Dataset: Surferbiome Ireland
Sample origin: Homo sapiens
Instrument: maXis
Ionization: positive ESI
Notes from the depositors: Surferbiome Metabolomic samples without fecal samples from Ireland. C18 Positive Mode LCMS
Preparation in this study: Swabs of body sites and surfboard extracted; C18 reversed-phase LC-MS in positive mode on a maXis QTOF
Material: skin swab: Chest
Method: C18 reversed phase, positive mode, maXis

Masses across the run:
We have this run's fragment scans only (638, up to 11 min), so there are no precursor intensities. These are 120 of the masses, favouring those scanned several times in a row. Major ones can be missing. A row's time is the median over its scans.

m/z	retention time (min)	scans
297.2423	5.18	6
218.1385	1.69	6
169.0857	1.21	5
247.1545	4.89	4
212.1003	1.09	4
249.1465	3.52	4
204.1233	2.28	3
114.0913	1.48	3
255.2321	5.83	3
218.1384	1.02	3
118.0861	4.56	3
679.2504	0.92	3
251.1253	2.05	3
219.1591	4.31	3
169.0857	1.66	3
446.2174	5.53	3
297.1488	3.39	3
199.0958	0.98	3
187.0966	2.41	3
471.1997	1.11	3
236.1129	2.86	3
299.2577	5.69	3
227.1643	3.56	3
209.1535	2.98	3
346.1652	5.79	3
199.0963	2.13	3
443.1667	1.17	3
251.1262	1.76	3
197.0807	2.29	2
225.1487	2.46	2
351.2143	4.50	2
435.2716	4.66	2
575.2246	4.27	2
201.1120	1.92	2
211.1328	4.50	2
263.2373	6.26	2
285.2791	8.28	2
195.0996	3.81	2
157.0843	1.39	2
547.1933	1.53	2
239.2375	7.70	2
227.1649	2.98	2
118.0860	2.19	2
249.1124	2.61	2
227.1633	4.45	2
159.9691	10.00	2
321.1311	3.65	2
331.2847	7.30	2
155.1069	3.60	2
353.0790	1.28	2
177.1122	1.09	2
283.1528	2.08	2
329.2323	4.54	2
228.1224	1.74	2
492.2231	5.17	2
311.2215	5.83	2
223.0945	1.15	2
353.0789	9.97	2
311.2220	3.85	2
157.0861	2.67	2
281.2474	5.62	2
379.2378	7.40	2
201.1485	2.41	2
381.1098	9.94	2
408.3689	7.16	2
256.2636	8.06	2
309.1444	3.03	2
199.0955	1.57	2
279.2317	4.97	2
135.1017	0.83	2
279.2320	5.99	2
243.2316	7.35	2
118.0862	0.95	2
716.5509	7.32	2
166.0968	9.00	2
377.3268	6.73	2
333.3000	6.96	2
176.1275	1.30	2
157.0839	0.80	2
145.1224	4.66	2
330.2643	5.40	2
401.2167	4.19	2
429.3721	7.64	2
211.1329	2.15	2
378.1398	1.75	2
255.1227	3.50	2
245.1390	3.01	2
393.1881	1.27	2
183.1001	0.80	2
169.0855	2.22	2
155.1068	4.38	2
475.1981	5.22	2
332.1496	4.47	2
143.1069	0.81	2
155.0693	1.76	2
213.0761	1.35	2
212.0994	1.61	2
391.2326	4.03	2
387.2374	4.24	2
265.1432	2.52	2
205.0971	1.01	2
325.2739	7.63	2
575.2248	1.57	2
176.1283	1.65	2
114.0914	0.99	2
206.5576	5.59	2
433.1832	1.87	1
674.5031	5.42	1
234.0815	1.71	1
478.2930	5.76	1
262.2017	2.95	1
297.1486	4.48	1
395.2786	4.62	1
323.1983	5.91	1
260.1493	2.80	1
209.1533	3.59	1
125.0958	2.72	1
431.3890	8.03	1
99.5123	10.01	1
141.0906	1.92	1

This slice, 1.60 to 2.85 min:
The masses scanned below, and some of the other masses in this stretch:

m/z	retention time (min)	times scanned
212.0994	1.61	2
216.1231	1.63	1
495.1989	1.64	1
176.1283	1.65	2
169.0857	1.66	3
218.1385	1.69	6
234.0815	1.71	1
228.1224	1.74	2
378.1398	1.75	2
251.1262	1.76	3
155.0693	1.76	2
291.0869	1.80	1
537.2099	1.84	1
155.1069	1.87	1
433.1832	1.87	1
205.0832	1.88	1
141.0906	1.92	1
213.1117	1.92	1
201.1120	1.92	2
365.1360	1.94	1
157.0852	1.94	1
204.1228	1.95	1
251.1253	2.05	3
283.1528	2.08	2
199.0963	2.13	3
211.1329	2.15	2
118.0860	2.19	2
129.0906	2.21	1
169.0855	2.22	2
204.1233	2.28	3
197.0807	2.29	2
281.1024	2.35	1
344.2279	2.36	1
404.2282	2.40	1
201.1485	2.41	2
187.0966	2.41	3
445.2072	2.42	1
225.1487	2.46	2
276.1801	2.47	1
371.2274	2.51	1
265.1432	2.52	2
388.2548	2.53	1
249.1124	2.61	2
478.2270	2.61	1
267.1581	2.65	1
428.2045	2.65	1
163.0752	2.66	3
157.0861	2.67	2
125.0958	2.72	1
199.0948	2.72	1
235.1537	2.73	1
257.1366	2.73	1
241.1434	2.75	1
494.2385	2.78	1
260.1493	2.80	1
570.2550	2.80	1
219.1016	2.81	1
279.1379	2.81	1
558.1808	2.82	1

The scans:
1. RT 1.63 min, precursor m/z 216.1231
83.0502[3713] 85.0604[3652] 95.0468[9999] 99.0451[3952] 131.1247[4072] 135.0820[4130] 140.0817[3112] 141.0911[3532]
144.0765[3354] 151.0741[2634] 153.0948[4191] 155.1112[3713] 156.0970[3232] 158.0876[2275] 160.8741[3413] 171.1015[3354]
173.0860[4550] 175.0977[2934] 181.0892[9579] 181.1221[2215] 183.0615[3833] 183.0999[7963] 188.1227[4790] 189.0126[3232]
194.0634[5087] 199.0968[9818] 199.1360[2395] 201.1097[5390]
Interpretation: Best ion formula, uncertain: C10H18NO4+. Some main peaks are unassigned, so the spectrum may be mixed.

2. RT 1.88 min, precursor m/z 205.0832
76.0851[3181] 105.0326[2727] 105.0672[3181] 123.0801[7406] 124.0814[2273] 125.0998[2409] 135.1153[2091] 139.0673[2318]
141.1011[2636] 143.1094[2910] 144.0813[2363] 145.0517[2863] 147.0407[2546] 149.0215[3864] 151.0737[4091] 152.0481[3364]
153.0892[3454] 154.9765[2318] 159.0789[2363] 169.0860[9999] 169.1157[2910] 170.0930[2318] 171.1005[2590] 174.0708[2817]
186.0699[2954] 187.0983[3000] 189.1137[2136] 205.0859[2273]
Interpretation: Best ion formula, uncertain: C10H14NaO3+. This ion alone may not settle the call.

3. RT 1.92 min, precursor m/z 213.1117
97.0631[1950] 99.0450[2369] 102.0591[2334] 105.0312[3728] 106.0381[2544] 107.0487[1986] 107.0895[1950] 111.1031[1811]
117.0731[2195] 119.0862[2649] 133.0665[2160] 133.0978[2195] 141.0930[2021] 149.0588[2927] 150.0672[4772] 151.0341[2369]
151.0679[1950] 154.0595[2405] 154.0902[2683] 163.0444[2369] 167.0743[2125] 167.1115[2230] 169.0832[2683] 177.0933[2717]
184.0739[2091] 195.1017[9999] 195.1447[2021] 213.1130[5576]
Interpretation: Best ion formula, uncertain: C11H17O4+. A better scan would help confirm this. Some main peaks are unassigned, so the spectrum may be mixed.

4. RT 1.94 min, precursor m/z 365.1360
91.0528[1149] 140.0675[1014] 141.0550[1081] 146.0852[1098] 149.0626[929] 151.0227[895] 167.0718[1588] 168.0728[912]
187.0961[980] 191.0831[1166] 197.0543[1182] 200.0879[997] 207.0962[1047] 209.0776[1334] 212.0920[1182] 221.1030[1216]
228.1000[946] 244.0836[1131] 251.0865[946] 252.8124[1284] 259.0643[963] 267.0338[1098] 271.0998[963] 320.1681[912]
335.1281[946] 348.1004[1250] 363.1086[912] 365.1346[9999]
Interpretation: Composition C20H22NaO5+; not identified further. This ion alone may not settle the call.

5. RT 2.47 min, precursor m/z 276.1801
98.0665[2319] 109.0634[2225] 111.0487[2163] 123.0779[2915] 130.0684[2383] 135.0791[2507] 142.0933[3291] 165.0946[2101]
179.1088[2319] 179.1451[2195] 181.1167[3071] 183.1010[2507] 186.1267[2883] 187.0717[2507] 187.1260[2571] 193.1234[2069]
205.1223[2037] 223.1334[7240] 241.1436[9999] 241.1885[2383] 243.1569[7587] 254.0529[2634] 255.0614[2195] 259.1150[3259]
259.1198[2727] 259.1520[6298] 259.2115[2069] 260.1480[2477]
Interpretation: Best ion formula, uncertain: C13H26NO5+. Some main peaks are unassigned, so the spectrum may be mixed.

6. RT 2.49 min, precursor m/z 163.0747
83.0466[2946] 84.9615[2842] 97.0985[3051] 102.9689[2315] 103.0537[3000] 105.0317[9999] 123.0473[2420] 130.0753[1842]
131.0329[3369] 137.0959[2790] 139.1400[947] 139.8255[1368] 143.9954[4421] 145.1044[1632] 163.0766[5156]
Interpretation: Best ion formula, uncertain: C10H11O2+. A better scan would help confirm this. Some main peaks are unassigned, so the spectrum may be mixed.

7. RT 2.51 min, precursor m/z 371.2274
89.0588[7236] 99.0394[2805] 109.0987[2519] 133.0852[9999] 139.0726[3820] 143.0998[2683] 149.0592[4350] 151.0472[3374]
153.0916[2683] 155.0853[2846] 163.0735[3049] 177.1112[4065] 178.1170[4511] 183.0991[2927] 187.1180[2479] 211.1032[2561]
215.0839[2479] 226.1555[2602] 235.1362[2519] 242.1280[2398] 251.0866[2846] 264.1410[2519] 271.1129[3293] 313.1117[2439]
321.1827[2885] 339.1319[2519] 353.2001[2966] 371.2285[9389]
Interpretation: Best ion formula, uncertain: C16H35O9+. A better scan would help confirm this. Some main peaks are unassigned, so the spectrum may be mixed.

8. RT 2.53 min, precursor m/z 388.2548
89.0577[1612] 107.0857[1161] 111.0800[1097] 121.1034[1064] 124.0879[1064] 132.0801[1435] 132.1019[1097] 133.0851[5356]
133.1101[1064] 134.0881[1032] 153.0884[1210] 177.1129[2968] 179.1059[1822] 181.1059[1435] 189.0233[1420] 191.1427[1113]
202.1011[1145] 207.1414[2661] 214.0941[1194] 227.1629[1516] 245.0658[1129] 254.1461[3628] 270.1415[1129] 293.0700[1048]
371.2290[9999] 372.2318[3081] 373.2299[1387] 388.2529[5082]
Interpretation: [M+NH4]+ of C16H34O9, probably Octaethylene glycol, OCCOCCOCCOCCOCCOCCOCCOCCO. Estimated probability 0.83.
Peak formulas, by exact mass: 107.0857 C8H11+ | 111.0800 C7H11O+ | 133.0851 C6H13O3+ | 177.1129 C8H17O4+ | 179.1059 C11H15O2+ | 181.1059 C7H17O5+ | 191.1427 C13H19O+ | 227.1629 C13H23O3+ | 371.2290 C16H35O9+ (loss of NH3) | 388.2529 C16H38NO9+ precursor
Chance of each structure for C16H34O9 [M+NH4]+: Octaethylene glycol, OCCOCCOCCOCCOCCOCCOCCOCCO: 0.83 | other: 0.17

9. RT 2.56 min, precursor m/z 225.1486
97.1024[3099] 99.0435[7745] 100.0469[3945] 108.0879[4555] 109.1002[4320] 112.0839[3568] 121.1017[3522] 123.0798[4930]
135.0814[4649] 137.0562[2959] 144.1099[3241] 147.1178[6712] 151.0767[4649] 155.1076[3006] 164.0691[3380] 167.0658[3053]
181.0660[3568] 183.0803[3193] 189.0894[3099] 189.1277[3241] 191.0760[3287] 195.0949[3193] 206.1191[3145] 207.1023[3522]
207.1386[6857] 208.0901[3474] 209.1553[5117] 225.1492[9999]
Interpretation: Composition C13H21O3+; not identified further.

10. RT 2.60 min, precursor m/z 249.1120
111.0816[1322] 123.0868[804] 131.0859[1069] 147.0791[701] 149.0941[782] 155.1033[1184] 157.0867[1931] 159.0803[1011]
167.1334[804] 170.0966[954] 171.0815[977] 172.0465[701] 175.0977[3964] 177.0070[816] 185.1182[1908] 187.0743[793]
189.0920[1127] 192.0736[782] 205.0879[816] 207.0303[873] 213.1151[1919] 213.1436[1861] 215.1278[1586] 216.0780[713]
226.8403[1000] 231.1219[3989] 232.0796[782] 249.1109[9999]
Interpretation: Best ion formula, uncertain: C14H17O4+. A better scan would help confirm this.

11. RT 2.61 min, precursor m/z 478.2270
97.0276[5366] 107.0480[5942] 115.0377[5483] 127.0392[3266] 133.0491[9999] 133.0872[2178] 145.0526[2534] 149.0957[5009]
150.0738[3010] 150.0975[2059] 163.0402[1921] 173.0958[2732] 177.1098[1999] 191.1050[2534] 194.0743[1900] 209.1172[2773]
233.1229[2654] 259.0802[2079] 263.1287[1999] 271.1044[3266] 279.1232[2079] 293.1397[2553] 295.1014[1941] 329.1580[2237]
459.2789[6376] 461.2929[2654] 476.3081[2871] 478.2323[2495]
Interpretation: Composition C21H36NO11+; not identified further. A better scan would help confirm this.

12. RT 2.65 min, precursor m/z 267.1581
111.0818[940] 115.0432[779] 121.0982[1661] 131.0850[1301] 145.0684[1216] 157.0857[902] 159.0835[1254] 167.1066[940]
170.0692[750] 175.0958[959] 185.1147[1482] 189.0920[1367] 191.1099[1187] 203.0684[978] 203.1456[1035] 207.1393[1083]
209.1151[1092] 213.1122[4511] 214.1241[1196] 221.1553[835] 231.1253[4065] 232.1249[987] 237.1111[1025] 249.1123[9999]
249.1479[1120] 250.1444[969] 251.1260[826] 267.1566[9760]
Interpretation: Precursor loses H2O to 249.1479. Small ions: 131.0850 C10H11+.

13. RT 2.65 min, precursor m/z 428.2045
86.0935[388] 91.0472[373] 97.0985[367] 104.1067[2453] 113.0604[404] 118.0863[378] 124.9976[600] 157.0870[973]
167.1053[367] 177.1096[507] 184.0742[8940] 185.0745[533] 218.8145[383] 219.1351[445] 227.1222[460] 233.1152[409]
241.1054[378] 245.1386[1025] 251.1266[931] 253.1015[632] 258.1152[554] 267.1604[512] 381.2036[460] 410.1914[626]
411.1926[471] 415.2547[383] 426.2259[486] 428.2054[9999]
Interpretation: A weak lead: LPC 9:1;O2, C17H34NO9P, [M+H]+. Estimated probability 0.57.
Peak formulas, by exact mass: 104.1067 C5H14NO+ | 113.0604 C6H9O2+ | 118.0863 C5H12NO2+ | 184.0742 C5H15NO4P+ | 245.1386 C12H21O5+ | 251.1266 C14H19O4+ | 267.1604 C15H23O4+ | 410.1914 C17H33NO8P+ (loss of H2O) | 428.2054 C17H35NO9P+ precursor

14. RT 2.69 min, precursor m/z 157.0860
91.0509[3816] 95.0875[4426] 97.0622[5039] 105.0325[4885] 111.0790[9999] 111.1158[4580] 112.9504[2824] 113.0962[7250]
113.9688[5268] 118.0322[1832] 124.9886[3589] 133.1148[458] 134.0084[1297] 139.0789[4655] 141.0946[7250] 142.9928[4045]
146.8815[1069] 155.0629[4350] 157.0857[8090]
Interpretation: Composition C8H13O3+; not identified further. Some main peaks are unassigned, so the spectrum may be mixed.

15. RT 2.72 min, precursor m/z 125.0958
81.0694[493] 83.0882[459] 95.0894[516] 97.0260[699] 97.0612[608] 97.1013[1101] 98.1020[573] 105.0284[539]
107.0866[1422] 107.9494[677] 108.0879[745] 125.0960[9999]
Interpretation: Best ion formula, uncertain: C8H13O+.

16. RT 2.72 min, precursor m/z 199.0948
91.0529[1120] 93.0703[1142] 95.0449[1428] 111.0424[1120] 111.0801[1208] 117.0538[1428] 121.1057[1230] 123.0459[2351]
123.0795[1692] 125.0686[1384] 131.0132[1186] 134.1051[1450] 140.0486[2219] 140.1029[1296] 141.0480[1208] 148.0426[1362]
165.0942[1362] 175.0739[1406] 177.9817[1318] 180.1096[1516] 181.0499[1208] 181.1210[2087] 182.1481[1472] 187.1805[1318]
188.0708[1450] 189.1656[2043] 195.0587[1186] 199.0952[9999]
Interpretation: Best ion formula, uncertain: C8H16NaO4+. A better scan would help confirm this. Some main peaks are unassigned, so the spectrum may be mixed.

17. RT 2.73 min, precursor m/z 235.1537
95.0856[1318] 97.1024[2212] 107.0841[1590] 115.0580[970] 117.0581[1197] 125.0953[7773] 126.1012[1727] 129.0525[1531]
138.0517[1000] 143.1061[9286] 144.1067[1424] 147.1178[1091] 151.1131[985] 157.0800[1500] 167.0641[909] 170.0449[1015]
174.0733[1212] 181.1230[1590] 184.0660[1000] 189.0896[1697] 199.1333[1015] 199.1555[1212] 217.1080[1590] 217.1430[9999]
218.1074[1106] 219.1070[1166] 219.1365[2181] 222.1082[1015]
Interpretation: Best ion formula, uncertain: C11H23O5+. Estimated probability 0.60.
Peak formulas, by exact mass: 95.0856 C7H11+ | 125.0953 C8H13O+ | 143.1061 C8H15O2+ (loss of C3H8O3) | 181.1230 C11H17O2+ (loss of 3 H2O) | 199.1333 C11H19O3+ (loss of 2 H2O) | 217.1430 C11H21O4+ (loss of H2O)

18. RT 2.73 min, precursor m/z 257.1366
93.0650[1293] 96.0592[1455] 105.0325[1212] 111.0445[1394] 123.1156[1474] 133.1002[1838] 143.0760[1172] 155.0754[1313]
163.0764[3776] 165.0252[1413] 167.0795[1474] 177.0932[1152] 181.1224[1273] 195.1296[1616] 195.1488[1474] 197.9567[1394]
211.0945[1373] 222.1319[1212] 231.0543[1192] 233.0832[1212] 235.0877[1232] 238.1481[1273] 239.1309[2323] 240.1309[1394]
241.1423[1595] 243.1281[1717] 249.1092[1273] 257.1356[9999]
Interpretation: Best ion formula, uncertain: C11H22NaO5+. This ion alone may not settle the call.

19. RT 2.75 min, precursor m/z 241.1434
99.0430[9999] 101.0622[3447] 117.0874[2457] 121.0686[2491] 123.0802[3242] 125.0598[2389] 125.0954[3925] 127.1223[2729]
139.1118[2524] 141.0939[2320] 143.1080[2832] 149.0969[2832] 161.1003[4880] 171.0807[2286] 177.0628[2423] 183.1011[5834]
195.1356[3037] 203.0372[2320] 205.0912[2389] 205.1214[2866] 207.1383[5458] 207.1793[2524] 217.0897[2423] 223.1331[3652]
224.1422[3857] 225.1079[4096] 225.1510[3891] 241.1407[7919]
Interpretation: Precursor loses H2O to 223.1331, 2 H2O to 205.1214. Tentative formulas, best first: C13H21O4+ 0.82. The first would be C13H20O4 as [M+H]+. If C13H21O4+: peaks explained: 223.1331 C13H19O3+, 205.1214 C13H17O2+, 183.1011 C10H15O3+, 171.0807 C12H11O+, 149.0969 C10H13O+, 139.1118 C9H15O+, 125.0954 C8H13O+, 125.0598 C7H9O2+, 123.0802 C8H11O+, 99.0430 C5H7O2+.

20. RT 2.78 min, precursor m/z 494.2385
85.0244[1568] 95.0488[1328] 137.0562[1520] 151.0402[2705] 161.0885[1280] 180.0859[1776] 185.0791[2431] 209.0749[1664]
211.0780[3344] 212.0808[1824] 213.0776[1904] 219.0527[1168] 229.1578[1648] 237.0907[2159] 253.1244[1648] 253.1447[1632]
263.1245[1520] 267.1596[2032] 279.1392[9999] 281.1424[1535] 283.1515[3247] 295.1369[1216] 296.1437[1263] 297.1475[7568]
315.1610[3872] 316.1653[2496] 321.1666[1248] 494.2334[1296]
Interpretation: Best ion formula, uncertain: C25H36NO9+. A better scan would help confirm this.

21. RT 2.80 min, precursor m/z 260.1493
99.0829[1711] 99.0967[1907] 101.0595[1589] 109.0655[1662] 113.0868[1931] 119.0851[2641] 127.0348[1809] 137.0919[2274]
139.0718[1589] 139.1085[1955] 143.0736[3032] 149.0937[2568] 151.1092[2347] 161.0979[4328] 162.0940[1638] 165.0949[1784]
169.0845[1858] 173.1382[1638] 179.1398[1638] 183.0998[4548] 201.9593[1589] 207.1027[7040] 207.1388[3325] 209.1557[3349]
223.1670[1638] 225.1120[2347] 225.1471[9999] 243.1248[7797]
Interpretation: Best ion formula, uncertain: C12H22NO5+. Some main peaks are unassigned, so the spectrum may be mixed.

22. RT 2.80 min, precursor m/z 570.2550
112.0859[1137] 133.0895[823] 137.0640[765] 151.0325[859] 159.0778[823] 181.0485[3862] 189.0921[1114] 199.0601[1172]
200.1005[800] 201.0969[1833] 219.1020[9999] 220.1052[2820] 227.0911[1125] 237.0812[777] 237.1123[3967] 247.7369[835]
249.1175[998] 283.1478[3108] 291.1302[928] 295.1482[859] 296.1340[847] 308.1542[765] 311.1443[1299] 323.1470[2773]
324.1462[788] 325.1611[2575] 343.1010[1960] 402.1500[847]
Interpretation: Best ion formula, uncertain: C27H40NO12+. Estimated probability 0.70.
Peak formulas, by exact mass: 181.0485 C9H9O4+ | 189.0921 C12H13O2+ | 199.0601 C9H11O5+ | 219.1020 C13H15O3+ | 227.0911 C11H15O5+ | 237.1123 C13H17O4+ | 283.1478 C22H19+ | 295.1482 C23H19+ | 296.1340 C11H22NO8+ | 311.1443 C23H19O+ | 323.1470 C17H23O6+ | 324.1462 C16H22NO6+ | 343.1010 C15H19O9+
Chance of each structure for C27H36O12 [M+NH4]+: COc1ccc(C(O)C(CO)c2cc(C=CCOC3OC(CO)C(O)C(O)C3O)cc(OC)c2O)cc1OC: 0.09 | Lyoniside, COc1cc(C2c3c(cc(OC)c(O)c3OC)CC(CO)C2COC2OCC(O)C(O)C2O)cc(OC)c1O: 0.04 | COc1cc(C2c3c(cc(OC)c(OC4OCC(O)C(O)C4O)c3OC)CC(CO)C2CO)cc(OC)c1O: 0.03 | other: 0.84

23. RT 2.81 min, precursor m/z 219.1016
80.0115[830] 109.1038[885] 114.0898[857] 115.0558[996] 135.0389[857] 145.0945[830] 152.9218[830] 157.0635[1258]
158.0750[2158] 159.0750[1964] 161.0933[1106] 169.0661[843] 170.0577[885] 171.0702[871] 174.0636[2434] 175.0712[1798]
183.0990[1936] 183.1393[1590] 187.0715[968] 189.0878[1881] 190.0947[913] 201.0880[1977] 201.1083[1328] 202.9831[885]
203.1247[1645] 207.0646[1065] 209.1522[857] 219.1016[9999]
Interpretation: Best ion formula, uncertain: C13H15O3+. Some main peaks are unassigned, so the spectrum may be mixed.

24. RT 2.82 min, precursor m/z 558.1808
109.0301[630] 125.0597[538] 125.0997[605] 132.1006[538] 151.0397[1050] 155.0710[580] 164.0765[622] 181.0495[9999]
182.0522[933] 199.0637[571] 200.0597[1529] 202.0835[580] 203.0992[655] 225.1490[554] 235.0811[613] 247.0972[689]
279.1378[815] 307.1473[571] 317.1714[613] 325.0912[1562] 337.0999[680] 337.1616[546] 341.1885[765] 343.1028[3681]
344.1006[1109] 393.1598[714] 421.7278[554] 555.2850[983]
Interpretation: Best ion formula, uncertain: C24H32NO14+. Estimated probability 0.57.
Peak formulas, by exact mass: 125.0597 C7H9O2+ | 151.0397 C8H7O3+ | 155.0710 C8H11O3+ | 181.0495 C9H9O4+ | 225.1490 C13H21O3+ | 235.0811 C9H15O7+ | 247.0972 C14H15O4+ | 279.1378 C19H19O2+ | 325.0912 C15H17O8+ | 343.1028 C15H19O9+
Chance of each structure for C24H28O14 [M+NH4]+: COc1cc(C(=O)OCC2OC(Oc3c(OC)cc(C(=O)O)cc3OC)C(O)C(O)C2O)cc(OC)c1O: 0.29 | COc1cc(C(=O)OCC2OC(OC(=O)c3cc(OC)c(O)c(OC)c3)C(O)C(O)C2O)cc(OC)c1O: 0.14 | other: 0.57

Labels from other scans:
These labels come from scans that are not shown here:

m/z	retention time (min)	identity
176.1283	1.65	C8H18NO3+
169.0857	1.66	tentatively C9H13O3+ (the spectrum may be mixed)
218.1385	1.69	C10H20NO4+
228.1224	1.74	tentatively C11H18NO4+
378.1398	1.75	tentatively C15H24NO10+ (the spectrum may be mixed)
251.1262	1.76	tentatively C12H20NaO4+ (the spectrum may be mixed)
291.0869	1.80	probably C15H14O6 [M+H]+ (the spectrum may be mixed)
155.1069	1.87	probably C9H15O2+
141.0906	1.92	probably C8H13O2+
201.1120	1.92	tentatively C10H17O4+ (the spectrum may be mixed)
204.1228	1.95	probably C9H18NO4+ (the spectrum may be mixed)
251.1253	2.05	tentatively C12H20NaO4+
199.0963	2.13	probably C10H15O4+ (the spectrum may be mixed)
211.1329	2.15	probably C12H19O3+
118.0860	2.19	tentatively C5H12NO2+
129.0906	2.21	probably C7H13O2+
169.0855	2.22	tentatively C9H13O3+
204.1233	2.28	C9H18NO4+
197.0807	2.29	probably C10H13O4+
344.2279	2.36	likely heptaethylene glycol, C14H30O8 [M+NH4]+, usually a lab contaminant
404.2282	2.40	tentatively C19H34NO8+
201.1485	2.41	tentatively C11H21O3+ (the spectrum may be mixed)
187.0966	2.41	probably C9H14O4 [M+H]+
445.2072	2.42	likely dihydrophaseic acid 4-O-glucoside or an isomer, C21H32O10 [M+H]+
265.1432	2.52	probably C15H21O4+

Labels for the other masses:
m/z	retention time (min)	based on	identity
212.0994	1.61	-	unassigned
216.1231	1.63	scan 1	tentatively C10H18NO4+ (the spectrum may be mixed)
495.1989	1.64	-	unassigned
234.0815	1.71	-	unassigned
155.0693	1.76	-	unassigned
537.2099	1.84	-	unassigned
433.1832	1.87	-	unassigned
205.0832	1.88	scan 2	tentatively C10H14NaO3+
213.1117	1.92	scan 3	tentatively C11H17O4+ (the spectrum may be mixed)
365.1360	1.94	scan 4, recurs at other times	probably C20H22NaO5+ (perhaps background, or a peak's tail)
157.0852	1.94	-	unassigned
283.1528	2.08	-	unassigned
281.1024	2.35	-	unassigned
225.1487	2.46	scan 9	probably C13H21O3+
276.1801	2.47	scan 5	tentatively C13H26NO5+ (the spectrum may be mixed)
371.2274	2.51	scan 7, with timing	probably [M+H]+ of the molecule that gives 388.2548 (likely Octaethylene glycol), usually a lab contaminant
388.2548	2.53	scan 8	likely Octaethylene glycol, C16H34O9 [M+NH4]+, usually a lab contaminant
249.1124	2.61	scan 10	tentatively C14H17O4+
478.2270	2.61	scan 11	probably C21H36NO11+
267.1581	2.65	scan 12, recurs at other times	unassigned (perhaps background, or a peak's tail)
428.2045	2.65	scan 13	tentatively LPC 9:1;O2, C17H34NO9P [M+H]+
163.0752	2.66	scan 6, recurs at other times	tentatively C10H11O2+ (the spectrum may be mixed) (perhaps background, or a peak's tail)
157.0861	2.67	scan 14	probably C8H13O3+ (the spectrum may be mixed)
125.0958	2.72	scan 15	tentatively C8H13O+
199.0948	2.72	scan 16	tentatively C8H16NaO4+ (the spectrum may be mixed)
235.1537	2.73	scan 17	tentatively C11H23O5+
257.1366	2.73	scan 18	tentatively C11H22NaO5+
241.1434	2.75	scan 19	unassigned
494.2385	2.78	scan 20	tentatively C25H36NO9+
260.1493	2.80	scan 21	tentatively C12H22NO5+ (the spectrum may be mixed)
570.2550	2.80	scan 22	tentatively C27H40NO12+
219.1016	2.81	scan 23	tentatively C13H15O3+ (the spectrum may be mixed)
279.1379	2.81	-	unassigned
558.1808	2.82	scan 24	tentatively C24H32NO14+

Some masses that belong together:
- At 2.53 min, 2 masses probably come from one molecule, likely Octaethylene glycol (C16H34O9), usually a lab contaminant: 388.2548 [M+NH4]+ and 371.2274 [M+H]+.